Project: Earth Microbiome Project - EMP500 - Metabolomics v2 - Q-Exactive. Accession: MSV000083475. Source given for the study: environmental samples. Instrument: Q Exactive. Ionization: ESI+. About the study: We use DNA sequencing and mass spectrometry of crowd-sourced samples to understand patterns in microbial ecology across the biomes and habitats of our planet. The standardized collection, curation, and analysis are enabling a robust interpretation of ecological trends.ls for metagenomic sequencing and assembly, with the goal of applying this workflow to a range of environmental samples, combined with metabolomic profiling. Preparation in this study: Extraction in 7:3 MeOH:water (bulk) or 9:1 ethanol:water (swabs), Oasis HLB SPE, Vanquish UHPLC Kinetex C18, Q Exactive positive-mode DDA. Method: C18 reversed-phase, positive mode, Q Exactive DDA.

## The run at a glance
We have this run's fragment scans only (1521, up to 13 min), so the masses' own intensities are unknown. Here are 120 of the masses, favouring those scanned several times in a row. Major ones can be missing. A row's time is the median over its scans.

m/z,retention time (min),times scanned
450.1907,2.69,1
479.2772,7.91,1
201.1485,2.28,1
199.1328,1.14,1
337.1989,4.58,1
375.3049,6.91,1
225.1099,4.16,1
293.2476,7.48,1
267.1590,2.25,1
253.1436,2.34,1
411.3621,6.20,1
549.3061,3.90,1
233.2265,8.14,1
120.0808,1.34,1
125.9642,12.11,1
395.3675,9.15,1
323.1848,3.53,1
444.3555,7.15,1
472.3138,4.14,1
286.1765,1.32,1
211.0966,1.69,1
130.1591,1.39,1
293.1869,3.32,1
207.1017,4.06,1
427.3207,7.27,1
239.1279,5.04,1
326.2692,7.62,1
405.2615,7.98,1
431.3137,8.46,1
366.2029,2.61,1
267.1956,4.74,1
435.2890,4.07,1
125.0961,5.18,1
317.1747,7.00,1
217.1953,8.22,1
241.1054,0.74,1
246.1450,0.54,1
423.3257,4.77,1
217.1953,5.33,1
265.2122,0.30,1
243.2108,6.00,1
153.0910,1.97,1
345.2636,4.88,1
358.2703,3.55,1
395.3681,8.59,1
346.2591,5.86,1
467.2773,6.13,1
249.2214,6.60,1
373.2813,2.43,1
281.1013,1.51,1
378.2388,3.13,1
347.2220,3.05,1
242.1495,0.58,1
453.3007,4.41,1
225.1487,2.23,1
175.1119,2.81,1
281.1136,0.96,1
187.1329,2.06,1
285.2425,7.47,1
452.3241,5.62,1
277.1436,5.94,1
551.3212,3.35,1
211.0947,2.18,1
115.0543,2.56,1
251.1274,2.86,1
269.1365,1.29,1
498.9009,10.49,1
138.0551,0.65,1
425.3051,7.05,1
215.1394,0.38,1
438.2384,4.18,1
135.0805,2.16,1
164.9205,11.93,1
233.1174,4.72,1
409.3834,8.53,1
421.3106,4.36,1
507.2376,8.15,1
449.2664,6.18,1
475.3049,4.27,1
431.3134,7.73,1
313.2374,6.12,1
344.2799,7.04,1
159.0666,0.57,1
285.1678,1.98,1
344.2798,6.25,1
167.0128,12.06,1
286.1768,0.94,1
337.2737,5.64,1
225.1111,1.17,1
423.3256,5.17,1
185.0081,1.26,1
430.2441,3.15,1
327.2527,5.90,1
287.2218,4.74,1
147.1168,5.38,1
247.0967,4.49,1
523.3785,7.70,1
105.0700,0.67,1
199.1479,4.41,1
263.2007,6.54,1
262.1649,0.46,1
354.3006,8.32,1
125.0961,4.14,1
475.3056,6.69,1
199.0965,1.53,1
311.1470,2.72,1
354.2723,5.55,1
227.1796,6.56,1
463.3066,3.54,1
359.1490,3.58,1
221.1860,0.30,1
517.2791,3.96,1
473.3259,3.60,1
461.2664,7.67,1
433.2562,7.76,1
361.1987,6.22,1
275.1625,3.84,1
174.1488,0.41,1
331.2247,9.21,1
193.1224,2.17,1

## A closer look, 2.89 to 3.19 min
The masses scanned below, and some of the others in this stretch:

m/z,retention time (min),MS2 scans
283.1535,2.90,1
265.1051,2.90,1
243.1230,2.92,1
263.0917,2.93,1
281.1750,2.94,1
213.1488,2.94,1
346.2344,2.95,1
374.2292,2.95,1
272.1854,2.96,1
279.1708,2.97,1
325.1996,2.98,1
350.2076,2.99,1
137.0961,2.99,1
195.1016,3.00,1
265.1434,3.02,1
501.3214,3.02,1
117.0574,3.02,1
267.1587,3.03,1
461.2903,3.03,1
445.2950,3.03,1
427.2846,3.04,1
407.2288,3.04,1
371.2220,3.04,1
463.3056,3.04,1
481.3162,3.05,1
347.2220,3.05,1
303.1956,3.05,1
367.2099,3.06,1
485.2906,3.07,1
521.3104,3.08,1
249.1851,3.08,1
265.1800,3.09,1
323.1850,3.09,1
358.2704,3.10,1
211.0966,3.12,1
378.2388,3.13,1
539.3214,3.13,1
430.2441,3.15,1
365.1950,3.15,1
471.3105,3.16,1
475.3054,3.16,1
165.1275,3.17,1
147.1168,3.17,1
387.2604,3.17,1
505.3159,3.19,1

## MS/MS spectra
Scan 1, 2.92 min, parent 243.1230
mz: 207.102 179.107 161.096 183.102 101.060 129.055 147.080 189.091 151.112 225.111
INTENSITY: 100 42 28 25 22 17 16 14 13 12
Ion C12H19O5+, likely [M+H]+ of C12H18O5; structure open.
Peak assignments: 207.102 = C12H15O3+ loss of 2 H2O; 189.091 = C12H13O2+ loss of 3 H2O; 183.102 = C10H15O3+ loss of C2H4O2; 179.107 = C11H15O2+ loss of CH2O2 + H2O; 161.096 = C11H13O+; 151.112 = C10H15O+ loss of C2H4O4; 147.080 = C10H11O+; 129.055 = C6H9O3+; 101.060 = C5H9O2+

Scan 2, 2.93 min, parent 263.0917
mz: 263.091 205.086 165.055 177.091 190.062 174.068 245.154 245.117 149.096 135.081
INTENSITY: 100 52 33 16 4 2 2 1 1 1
Composition C14H15O5+; not identified further.
Ranked candidates for C14H14O5 [M+H]+: 6-(3,4-dimethoxyphenyl)-4-methoxypyran-2-one, COc1cc(-c2ccc(OC)c(OC)c2)oc(=O)c1 0.15; 6-(3,4-dimethoxyphenyl)-4-hydroxy-3-methylpyran-2-one, COc1ccc(-c2cc(O)c(C)c(=O)o2)cc1OC 0.05; something else 0.80
Peak assignments: 263.091 = C14H15O5+ (precursor); 205.086 = C12H13O3+ loss of C2H2O2; 177.091 = C11H13O2+ loss of C3H2O3; 165.055 = C9H9O3+ loss of C5H6O2

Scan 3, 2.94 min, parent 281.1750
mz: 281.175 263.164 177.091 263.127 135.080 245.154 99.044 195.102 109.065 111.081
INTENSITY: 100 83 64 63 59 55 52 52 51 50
Composition C16H25O4+; not identified further.
Peak assignments: 281.175 = C16H25O4+ (precursor); 263.164 = C16H23O3+ loss of H2O; 245.154 = C16H21O2+ loss of 2 H2O; 195.102 = C11H15O3+ loss of C5H10O; 177.091 = C11H13O2+; 135.080 = C9H11O+; 111.081 = C7H11O+; 109.065 = C7H9O+; 99.044 = C5H7O2+

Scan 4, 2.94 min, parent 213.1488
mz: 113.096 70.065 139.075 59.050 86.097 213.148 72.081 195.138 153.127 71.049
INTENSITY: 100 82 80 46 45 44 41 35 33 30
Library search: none. Formula: undetermined. Neutral losses: H2O to 195.138, C2H4O2 to 153.127. By mass alone: 153.127 C10H17O+, 139.075 C8H11O2+, 113.096 C7H13O+, 71.049 C4H7O+, 59.050 C3H7O+.

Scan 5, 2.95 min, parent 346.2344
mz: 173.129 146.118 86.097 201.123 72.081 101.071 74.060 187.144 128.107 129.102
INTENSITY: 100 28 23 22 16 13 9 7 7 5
Ion C16H32N3O5+, likely [M+H]+ of C16H31N3O5; structure open. Class: Polypeptides.
Peak assignments: 201.123 = C9H17N2O3+; 187.144 = C9H19N2O2+; 146.118 = C7H16NO2+; 129.102 = C6H13N2O+; 128.107 = C7H14NO+; 101.071 = C4H9N2O+; 86.097 = C5H12N+; 74.060 = C3H8NO+; 72.081 = C4H10N+

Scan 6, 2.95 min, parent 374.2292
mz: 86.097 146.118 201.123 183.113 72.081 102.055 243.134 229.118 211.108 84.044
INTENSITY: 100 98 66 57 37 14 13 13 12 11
Ion C17H32N3O6+, likely [M+H]+ of C17H31N3O6; structure open. Class: Polypeptides.
Peak assignments: 243.134 = C11H19N2O4+; 229.118 = C10H17N2O4+; 211.108 = C10H15N2O3+; 201.123 = C9H17N2O3+; 183.113 = C9H15N2O2+; 146.118 = C7H16NO2+; 102.055 = C4H8NO2+; 86.097 = C5H12N+; 84.044 = C4H6NO+; 72.081 = C4H10N+

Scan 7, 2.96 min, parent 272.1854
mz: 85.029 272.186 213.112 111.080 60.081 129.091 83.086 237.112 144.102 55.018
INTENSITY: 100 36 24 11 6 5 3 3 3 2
Fragments are those of a acylcarnitine. Mass fits CAR 7:1, C14H25NO4, as [M+H]+.
Peak assignments: 272.186 = C14H26NO4+ (precursor); 213.112 = C11H17O4+ loss of C3H9N; 129.091 = C7H13O2+; 111.080 = C7H11O+; 85.029 = C4H5O2+; 60.081 = C3H10N+

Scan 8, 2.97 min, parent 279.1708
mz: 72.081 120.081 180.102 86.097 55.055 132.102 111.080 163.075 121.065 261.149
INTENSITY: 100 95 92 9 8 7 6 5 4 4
[M+H]+ of C15H22N2O3; a weak lead is COC(=O)C(Cc1ccccc1)NC(=O)C(N)C(C)C or something close to it. Class: Carboxylic acids and derivatives.
Peak assignments: 180.102 = C10H14NO2+ loss of C5H9NO; 163.075 = C10H11O2+; 132.102 = C6H14NO2+; 120.081 = C8H10N+; 111.080 = C7H11O+; 86.097 = C5H12N+; 72.081 = C4H10N+; 55.055 = C4H7+

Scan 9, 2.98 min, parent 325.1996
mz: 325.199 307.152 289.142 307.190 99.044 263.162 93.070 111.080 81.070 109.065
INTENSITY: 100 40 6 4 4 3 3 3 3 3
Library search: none. Formula: undetermined. Neutral losses: H2O to 307.190. By mass alone: 111.080 C7H11O+, 109.065 C7H9O+, 99.044 C5H7O2+, 93.070 C7H9+, 81.070 C6H9+.

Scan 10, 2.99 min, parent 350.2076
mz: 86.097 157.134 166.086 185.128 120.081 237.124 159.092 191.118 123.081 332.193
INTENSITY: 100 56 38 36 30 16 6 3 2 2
[M+H]+ of C18H27N3O4; probably Ile-Ala-Phe, CCC(C)C(N)C(=O)NC(C)C(=O)NC(Cc1ccccc1)C(=O)O or a near isomer. Class: Polypeptides.
Peak assignments: 237.124 = C12H17N2O3+; 185.128 = C9H17N2O2+; 166.086 = C9H12NO2+; 159.092 = C10H11N2+; 157.134 = C8H17N2O+; 120.081 = C8H10N+; 86.097 = C5H12N+

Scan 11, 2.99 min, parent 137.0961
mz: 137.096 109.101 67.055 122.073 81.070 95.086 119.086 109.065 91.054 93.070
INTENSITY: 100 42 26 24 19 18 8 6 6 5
Composition C9H13O+; not identified further.
Peak assignments: 137.096 = C9H13O+ (precursor); 122.073 = C8H10O+•; 119.086 = C9H11+ loss of H2O; 109.101 = C8H13+ loss of CO; 109.065 = C7H9O+ loss of C2H4; 95.086 = C7H11+ loss of C2H2O; 93.070 = C7H9+ loss of C2H4O; 91.054 = C7H7+ loss of C2H6O; 81.070 = C6H9+ loss of C3H4O; 67.055 = C5H7+ loss of C4H6O

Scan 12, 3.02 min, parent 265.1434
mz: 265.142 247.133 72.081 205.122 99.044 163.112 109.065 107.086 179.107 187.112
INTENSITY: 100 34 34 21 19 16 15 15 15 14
Composition C15H21O4+; not identified further.
Ranked candidates: artemisinin, CC1CCC2C(C)C(=O)OC3OC4(C)CCC1C32OO4 as [M+H-H2O]+ 0.17; 3-Deoxy-11,13-dihydroisosecotanapartholide, CC(=O)CCC1C(C)C(=O)OC1C1=C(C)CCC1=O as [M+H]+ 0.03; something else 0.80
Peak assignments: 265.142 = C15H21O4+ (precursor); 247.133 = C15H19O3+ loss of H2O; 205.122 = C13H17O2+ loss of C2H4O2; 187.112 = C13H15O+ loss of C2H6O3; 179.107 = C11H15O2+ loss of C4H6O2; 163.112 = C11H15O+; 109.065 = C7H9O+; 107.086 = C8H11+; 99.044 = C5H7O2+

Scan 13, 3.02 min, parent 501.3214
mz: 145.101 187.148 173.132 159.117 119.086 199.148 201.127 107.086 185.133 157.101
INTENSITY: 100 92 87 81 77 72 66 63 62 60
Composition C30H45O6+; not identified further.
Peak assignments: 201.127 = C14H17O+; 199.148 = C15H19+; 187.148 = C14H19+; 185.133 = C14H17+; 157.101 = C12H13+; 119.086 = C9H11+; 107.086 = C8H11+

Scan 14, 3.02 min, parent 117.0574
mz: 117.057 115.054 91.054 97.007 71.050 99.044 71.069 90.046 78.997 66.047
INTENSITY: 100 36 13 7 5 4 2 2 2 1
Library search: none. Formula: undetermined.

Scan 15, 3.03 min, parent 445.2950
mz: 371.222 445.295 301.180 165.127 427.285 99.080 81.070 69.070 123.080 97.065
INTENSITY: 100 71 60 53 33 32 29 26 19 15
Composition C27H41O5+; not identified further. Class: Steroids and steroid derivatives.
Peak assignments: 445.295 = C27H41O5+ (precursor); 427.285 = C27H39O4+ loss of H2O; 371.222 = C23H31O4+ loss of C4H10O; 301.180 = C19H25O3+; 165.127 = C11H17O+; 123.080 = C8H11O+; 99.080 = C6H11O+; 97.065 = C6H9O+; 81.070 = C6H9+; 69.070 = C5H9+

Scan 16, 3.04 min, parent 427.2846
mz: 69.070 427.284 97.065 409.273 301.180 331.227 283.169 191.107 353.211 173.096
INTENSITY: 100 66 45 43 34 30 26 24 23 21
Composition C27H39O4+; not identified further. Class: Steroids and steroid derivatives. May be an in-source fragment.
Peak assignments: 427.284 = C27H39O4+ (precursor); 409.273 = C27H37O3+ loss of H2O; 353.211 = C23H29O3+ loss of C4H10O; 331.227 = C21H31O3+ loss of C6H8O; 301.180 = C19H25O3+; 283.169 = C19H23O2+; 191.107 = C12H15O2+; 173.096 = C12H13O+; 97.065 = C6H9O+; 69.070 = C5H9+

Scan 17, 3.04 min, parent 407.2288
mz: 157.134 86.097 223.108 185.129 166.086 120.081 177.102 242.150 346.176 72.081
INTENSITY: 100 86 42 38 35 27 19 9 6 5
Ion C20H31N4O5+, likely [M+H]+ of C20H30N4O5; structure open. Class: Polypeptides.
Ranked candidates for C20H30N4O5 [M+H]+: CC(C)CC(NC(=O)C(C)N)C(=O)NCC(=O)NC(Cc1ccccc1)C(=O)O (in silico) 0.15; something else 0.85
Peak assignments: 346.176 = C18H24N3O4+ loss of C2H7NO; 242.150 = C11H20N3O3+; 223.108 = C11H15N2O3+; 185.129 = C9H17N2O2+; 177.102 = C10H13N2O+; 166.086 = C9H12NO2+; 157.134 = C8H17N2O+; 120.081 = C8H10N+; 86.097 = C5H12N+; 72.081 = C4H10N+

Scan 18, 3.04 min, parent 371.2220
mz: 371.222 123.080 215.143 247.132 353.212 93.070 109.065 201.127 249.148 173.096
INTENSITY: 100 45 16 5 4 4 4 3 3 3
Composition C23H31O4+; not identified further.
Peak assignments: 371.222 = C23H31O4+ (precursor); 353.212 = C23H29O3+ loss of H2O; 249.148 = C15H21O3+; 247.132 = C15H19O3+; 215.143 = C15H19O+; 201.127 = C14H17O+; 173.096 = C12H13O+; 123.080 = C8H11O+; 109.065 = C7H9O+; 93.070 = C7H9+

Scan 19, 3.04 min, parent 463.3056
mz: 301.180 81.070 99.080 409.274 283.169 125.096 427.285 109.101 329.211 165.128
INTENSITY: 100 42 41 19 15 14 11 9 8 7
Level 2: Ecdysterone | C27H44O7 | [M+H-H2O]+ | CC(C)(O)CCC(O)C(C)(O)C1CCC2(O)C3=CC(=O)C4CC(O)C(O)CC4(C)C3CCC12C. (Lipids and lipid-like molecules / Steroids and steroid derivatives).
Peak assignments: 427.285 = C27H39O4+ loss of 2 H2O; 409.274 = C27H37O3+ loss of 3 H2O; 329.211 = C21H29O3+; 301.180 = C19H25O3+; 125.096 = C8H13O+; 109.101 = C8H13+; 99.080 = C6H11O+; 81.070 = C6H9+

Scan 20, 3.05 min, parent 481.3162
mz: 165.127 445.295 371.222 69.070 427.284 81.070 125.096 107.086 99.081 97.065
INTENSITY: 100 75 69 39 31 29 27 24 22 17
Appears at about the same time as scan 19, and the two masses fit one molecule, C27H44O7, as [M+H-H2O]+ there and [M+H]+ here. Putatively Ecdysterone (C27H44O7, [M+H]+): CC(C)(O)CCC(O)C(C)(O)C1CCC2(O)C3=CC(=O)C4CC(O)C(O)CC4(C)C3CCC12C The isomer CC(C)(O)CCC(O)C(C)(O)C1CCC2(O)C3=C(CCC12C)C1(C)CC(O)C(O)CC1C(=O)C3 fits about as well. (Steroids and steroid derivatives).
Peak assignments: 445.295 = C27H41O5+ loss of 2 H2O; 427.284 = C27H39O4+ loss of 3 H2O; 165.127 = C11H17O+; 125.096 = C8H13O+; 107.086 = C8H11+; 99.081 = C6H11O+; 97.065 = C6H9O+; 81.070 = C6H9+; 69.070 = C5H9+

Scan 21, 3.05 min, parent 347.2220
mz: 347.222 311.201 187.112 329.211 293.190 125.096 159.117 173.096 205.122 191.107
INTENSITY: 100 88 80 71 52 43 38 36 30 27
Composition C21H31O4+; not identified further.
Ranked candidates for C21H30O4 [M+H]+: CC(=O)C1CCC2C3=CC(=O)C4CC(O)C(O)CC4(C)C3CCC12C 0.15; CC(=O)C1CCC2C3CC(O)C4=CC(=O)CC(O)C4(C)C3CCC12C 0.07; CC(=O)C1CCC2C3C(=O)C=C4CC(O)CCC4(C)C3C(O)CC12C 0.05; something else 0.73
Peak assignments: 347.222 = C21H31O4+ (precursor); 329.211 = C21H29O3+ loss of H2O; 311.201 = C21H27O2+ loss of 2 H2O; 293.190 = C21H25O+ loss of 3 H2O; 205.122 = C13H17O2+; 191.107 = C12H15O2+; 187.112 = C13H15O+; 173.096 = C12H13O+; 125.096 = C8H13O+

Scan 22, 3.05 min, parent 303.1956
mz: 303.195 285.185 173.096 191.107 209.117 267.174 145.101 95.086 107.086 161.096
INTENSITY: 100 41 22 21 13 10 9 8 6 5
Composition C19H27O3+; not identified further.
Peak assignments: 303.195 = C19H27O3+ (precursor); 285.185 = C19H25O2+ loss of H2O; 267.174 = C19H23O+ loss of 2 H2O; 209.117 = C12H17O3+ loss of C7H10; 191.107 = C12H15O2+; 173.096 = C12H13O+; 161.096 = C11H13O+; 107.086 = C8H11+; 95.086 = C7H11+

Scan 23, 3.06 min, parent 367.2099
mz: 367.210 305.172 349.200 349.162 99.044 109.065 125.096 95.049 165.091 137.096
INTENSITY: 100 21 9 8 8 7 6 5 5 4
Ion C18H32NaO6+, likely [M+Na]+ of C18H32O6; structure open. A better scan would help confirm this.
Ranked candidates for C18H32O6 [M+Na]+: delta14-9-PhytoF, CCC(O)C=CC(O)C1CC(O)C(CCCCCCCC(=O)O)O1 0.10; delta10-13-PhytoF, CCC1OC(C(O)C=CC(O)CCCCCCCC(=O)O)CC1O 0.04; delta14-10-PhytoF, CCC(O)C=CC1OC(C(O)CCCCCCCC(=O)O)CC1O 0.04; FA 18:2+4O, CCC(O)C1CC(O)C(C=CC(O)CCCCCCCC(=O)O)O1 0.04; CCC(O)C1CC(O)C(CC=CCC(O)CCCCCC(=O)O)O1 0.03; something else 0.75
Peak assignments: 367.210 = C18H32NaO6+ (precursor); 305.172 = C16H26NaO4+ loss of C2H6O2; 165.091 = C10H13O2+; 137.096 = C9H13O+; 125.096 = C8H13O+; 109.065 = C7H9O+; 99.044 = C5H7O2+; 95.049 = C6H7O+

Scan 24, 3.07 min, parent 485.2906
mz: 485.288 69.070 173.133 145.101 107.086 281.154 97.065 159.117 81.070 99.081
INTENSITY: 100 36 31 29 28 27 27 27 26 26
Composition C29H41O6+; not identified further.
Peak assignments: 485.288 = C29H41O6+ (precursor); 281.154 = C19H21O2+; 107.086 = C8H11+; 99.081 = C6H11O+; 97.065 = C6H9O+; 81.070 = C6H9+; 69.070 = C5H9+

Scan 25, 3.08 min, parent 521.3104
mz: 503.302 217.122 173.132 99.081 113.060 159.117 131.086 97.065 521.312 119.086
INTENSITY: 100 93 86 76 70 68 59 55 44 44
Ion formula probably C29H45O8+. This ion alone may not settle the call.
Peak assignments: 521.312 = C29H45O8+ (precursor); 503.302 = C29H43O7+ loss of H2O; 217.122 = C14H17O2+; 119.086 = C9H11+; 113.060 = C6H9O2+; 99.081 = C6H11O+; 97.065 = C6H9O+

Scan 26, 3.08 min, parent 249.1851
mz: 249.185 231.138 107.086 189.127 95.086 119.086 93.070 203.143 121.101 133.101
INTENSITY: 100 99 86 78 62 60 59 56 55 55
Composition C16H25O2+; not identified further.
Peak assignments: 249.185 = C16H25O2+ (precursor); 203.143 = C14H19O+ loss of C2H6O; 189.127 = C13H17O+ loss of C3H8O; 119.086 = C9H11+; 107.086 = C8H11+; 95.086 = C7H11+; 93.070 = C7H9+

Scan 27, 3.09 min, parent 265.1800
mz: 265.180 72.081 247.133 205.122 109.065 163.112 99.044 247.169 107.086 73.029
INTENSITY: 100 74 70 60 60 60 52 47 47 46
Composition C16H25O3+; not identified further.
Peak assignments: 265.180 = C16H25O3+ (precursor); 247.169 = C16H23O2+ loss of H2O; 205.122 = C13H17O2+ loss of C3H8O; 163.112 = C11H15O+; 109.065 = C7H9O+; 107.086 = C8H11+; 99.044 = C5H7O2+; 73.029 = C3H5O2+

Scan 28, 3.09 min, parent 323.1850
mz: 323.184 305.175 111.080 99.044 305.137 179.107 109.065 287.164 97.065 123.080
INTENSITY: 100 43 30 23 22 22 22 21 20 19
Composition C18H27O5+; not identified further.
Peak assignments: 323.184 = C18H27O5+ (precursor); 305.175 = C18H25O4+ loss of H2O; 287.164 = C18H23O3+ loss of 2 H2O; 179.107 = C11H15O2+; 123.080 = C8H11O+; 111.080 = C7H11O+; 109.065 = C7H9O+; 99.044 = C5H7O2+; 97.065 = C6H9O+

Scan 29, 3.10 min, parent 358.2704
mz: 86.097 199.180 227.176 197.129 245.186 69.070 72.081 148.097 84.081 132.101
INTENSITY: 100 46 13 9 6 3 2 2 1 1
Ion C18H36N3O4+, likely [M+H]+ of C18H35N3O4; structure open.
Ranked candidates for C18H35N3O4 [M+H]+: Leu-leu-leu, CC(C)CC(N)C(=O)NC(CC(C)C)C(=O)NC(CC(C)C)C(=O)O 0.15; Ile-Ile-Ile, CCC(C)C(N)C(=O)NC(C(=O)NC(C(=O)O)C(C)CC)C(C)CC 0.04; something else 0.81
Peak assignments: 245.186 = C12H25N2O3+; 227.176 = C12H23N2O2+; 199.180 = C11H23N2O+; 197.129 = C10H17N2O2+; 86.097 = C5H12N+

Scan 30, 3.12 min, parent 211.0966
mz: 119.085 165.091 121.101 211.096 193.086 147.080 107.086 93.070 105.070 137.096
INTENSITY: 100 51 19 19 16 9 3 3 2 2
Ion C11H15O4+, likely [M+H]+ of C11H14O4; structure open.
Peak assignments: 211.096 = C11H15O4+ (precursor); 193.086 = C11H13O3+ loss of H2O; 165.091 = C10H13O2+ loss of CH2O2; 147.080 = C10H11O+ loss of CH2O2 + H2O; 119.085 = C9H11+ loss of C2H4O4

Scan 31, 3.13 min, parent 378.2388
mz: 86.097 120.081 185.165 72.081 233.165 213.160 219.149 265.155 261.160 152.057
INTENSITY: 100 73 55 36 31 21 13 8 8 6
Ion C20H32N3O4+, likely [M+H]+ of C20H31N3O4; structure open. Class: Polypeptides.
Ranked candidates for C20H31N3O4 [M+H]+: Val-Leu-Phe, CC(C)CC(NC(=O)C(N)C(C)C)C(=O)NC(Cc1ccccc1)C(=O)O 0.19; Val-Ile-Phe, CCC(C)C(NC(=O)C(N)C(C)C)C(=O)NC(Cc1ccccc1)C(=O)O 0.08; something else 0.73
Peak assignments: 265.155 = C14H21N2O3+; 261.160 = C15H21N2O2+; 233.165 = C14H21N2O+; 219.149 = C13H19N2O+; 213.160 = C11H21N2O2+; 185.165 = C10H21N2O+; 120.081 = C8H10N+; 86.097 = C5H12N+; 72.081 = C4H10N+

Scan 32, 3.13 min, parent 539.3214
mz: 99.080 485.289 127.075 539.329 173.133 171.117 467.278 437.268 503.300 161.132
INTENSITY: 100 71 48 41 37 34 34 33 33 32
Ion formula probably C29H47O9+.
Peak assignments: 503.300 = C29H43O7+ loss of 2 H2O; 485.289 = C29H41O6+ loss of 3 H2O; 467.278 = C29H39O5+; 437.268 = C28H37O4+; 171.117 = C13H15+; 127.075 = C7H11O2+; 99.080 = C6H11O+

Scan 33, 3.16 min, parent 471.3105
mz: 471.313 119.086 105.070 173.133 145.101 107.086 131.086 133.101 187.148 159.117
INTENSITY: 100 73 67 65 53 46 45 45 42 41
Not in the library, but it fragments like 11-Anhydro-16-oxoalisol A (CC(CC(O)C(O)C(C)(C)O)C1=C2C=CC3C4(C)CCC(=O)C(C)(C)C4CCC3(C)C2(C)CC1=O) offset by -16.0313 = -CH4. Likely C29H42O5, observed as [M+H]+. The formula is firmer than the structure.
Peak assignments: 471.313 = C29H43O5+ (precursor); 187.148 = C14H19+; 119.086 = C9H11+; 107.086 = C8H11+; 105.070 = C8H9+

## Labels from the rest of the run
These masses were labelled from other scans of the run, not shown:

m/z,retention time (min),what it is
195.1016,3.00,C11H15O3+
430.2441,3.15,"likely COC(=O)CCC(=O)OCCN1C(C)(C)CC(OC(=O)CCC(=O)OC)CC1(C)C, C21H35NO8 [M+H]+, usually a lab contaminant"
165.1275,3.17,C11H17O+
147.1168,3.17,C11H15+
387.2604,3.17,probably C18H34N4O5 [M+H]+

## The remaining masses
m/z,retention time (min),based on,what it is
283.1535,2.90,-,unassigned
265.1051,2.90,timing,probably [M+Na]+ of the molecule that gives 243.1230 (C12H18O5)
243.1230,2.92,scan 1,probably C12H18O5 [M+H]+
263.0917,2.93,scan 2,C14H15O5+
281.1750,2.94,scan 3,C16H25O4+
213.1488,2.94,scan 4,unassigned
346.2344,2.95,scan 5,probably C16H31N3O5 [M+H]+
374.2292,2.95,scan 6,probably C17H31N3O6 [M+H]+
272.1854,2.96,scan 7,"CAR 7:1, C14H25NO4 [M+H]+"
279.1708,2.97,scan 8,"tentatively COC(=O)C(Cc1ccccc1)NC(=O)C(N)C(C)C or an isomer, C15H22N2O3 [M+H]+"
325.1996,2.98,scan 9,unassigned
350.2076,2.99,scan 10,"likely Ile-Ala-Phe or an isomer, C18H27N3O4 [M+H]+"
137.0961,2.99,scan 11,C9H13O+
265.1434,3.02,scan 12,C15H21O4+
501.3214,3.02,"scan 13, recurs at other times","C30H45O6+ (perhaps background, or a peak's tail)"
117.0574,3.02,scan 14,unassigned
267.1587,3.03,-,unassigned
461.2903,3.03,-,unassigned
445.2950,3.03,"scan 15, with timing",probably [M+H-2H2O]+ of the molecule that gives 481.3162 (putatively Ecdysterone or an isomer)
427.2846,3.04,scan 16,C27H39O4+
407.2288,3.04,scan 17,probably C20H30N4O5 [M+H]+
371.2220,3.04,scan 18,C23H31O4+
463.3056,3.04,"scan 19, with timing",probably [M+H-H2O]+ of the molecule that gives 481.3162 (putatively Ecdysterone or an isomer)
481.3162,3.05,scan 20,"putatively Ecdysterone or an isomer, C27H44O7 [M+H]+"
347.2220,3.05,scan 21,C21H31O4+
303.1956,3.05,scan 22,C19H27O3+
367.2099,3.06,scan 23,probably C18H32O6 [M+Na]+
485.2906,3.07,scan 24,C29H41O6+
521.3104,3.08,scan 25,tentatively C29H45O8+
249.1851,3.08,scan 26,C16H25O2+
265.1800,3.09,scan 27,C16H25O3+
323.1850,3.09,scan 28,C18H27O5+
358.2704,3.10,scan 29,probably C18H35N3O4 [M+H]+
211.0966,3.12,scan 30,probably C11H14O4 [M+H]+
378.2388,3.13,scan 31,probably C20H31N3O4 [M+H]+
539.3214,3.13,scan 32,tentatively C29H47O9+
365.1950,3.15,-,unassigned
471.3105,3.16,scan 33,probably C29H42O5 [M+H]+
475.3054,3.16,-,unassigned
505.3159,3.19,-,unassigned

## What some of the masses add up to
- At 2.92 min, 2 masses probably come from one molecule, C12H18O5: 243.1230 [M+H]+ and 265.1051 [M+Na]+.
- At 3.05 min, 3 masses probably come from one molecule, putatively Ecdysterone or an isomer (C27H44O7): 481.3162 [M+H]+, 463.3056 [M+H-H2O]+ and 445.2950 [M+H-2H2O]+.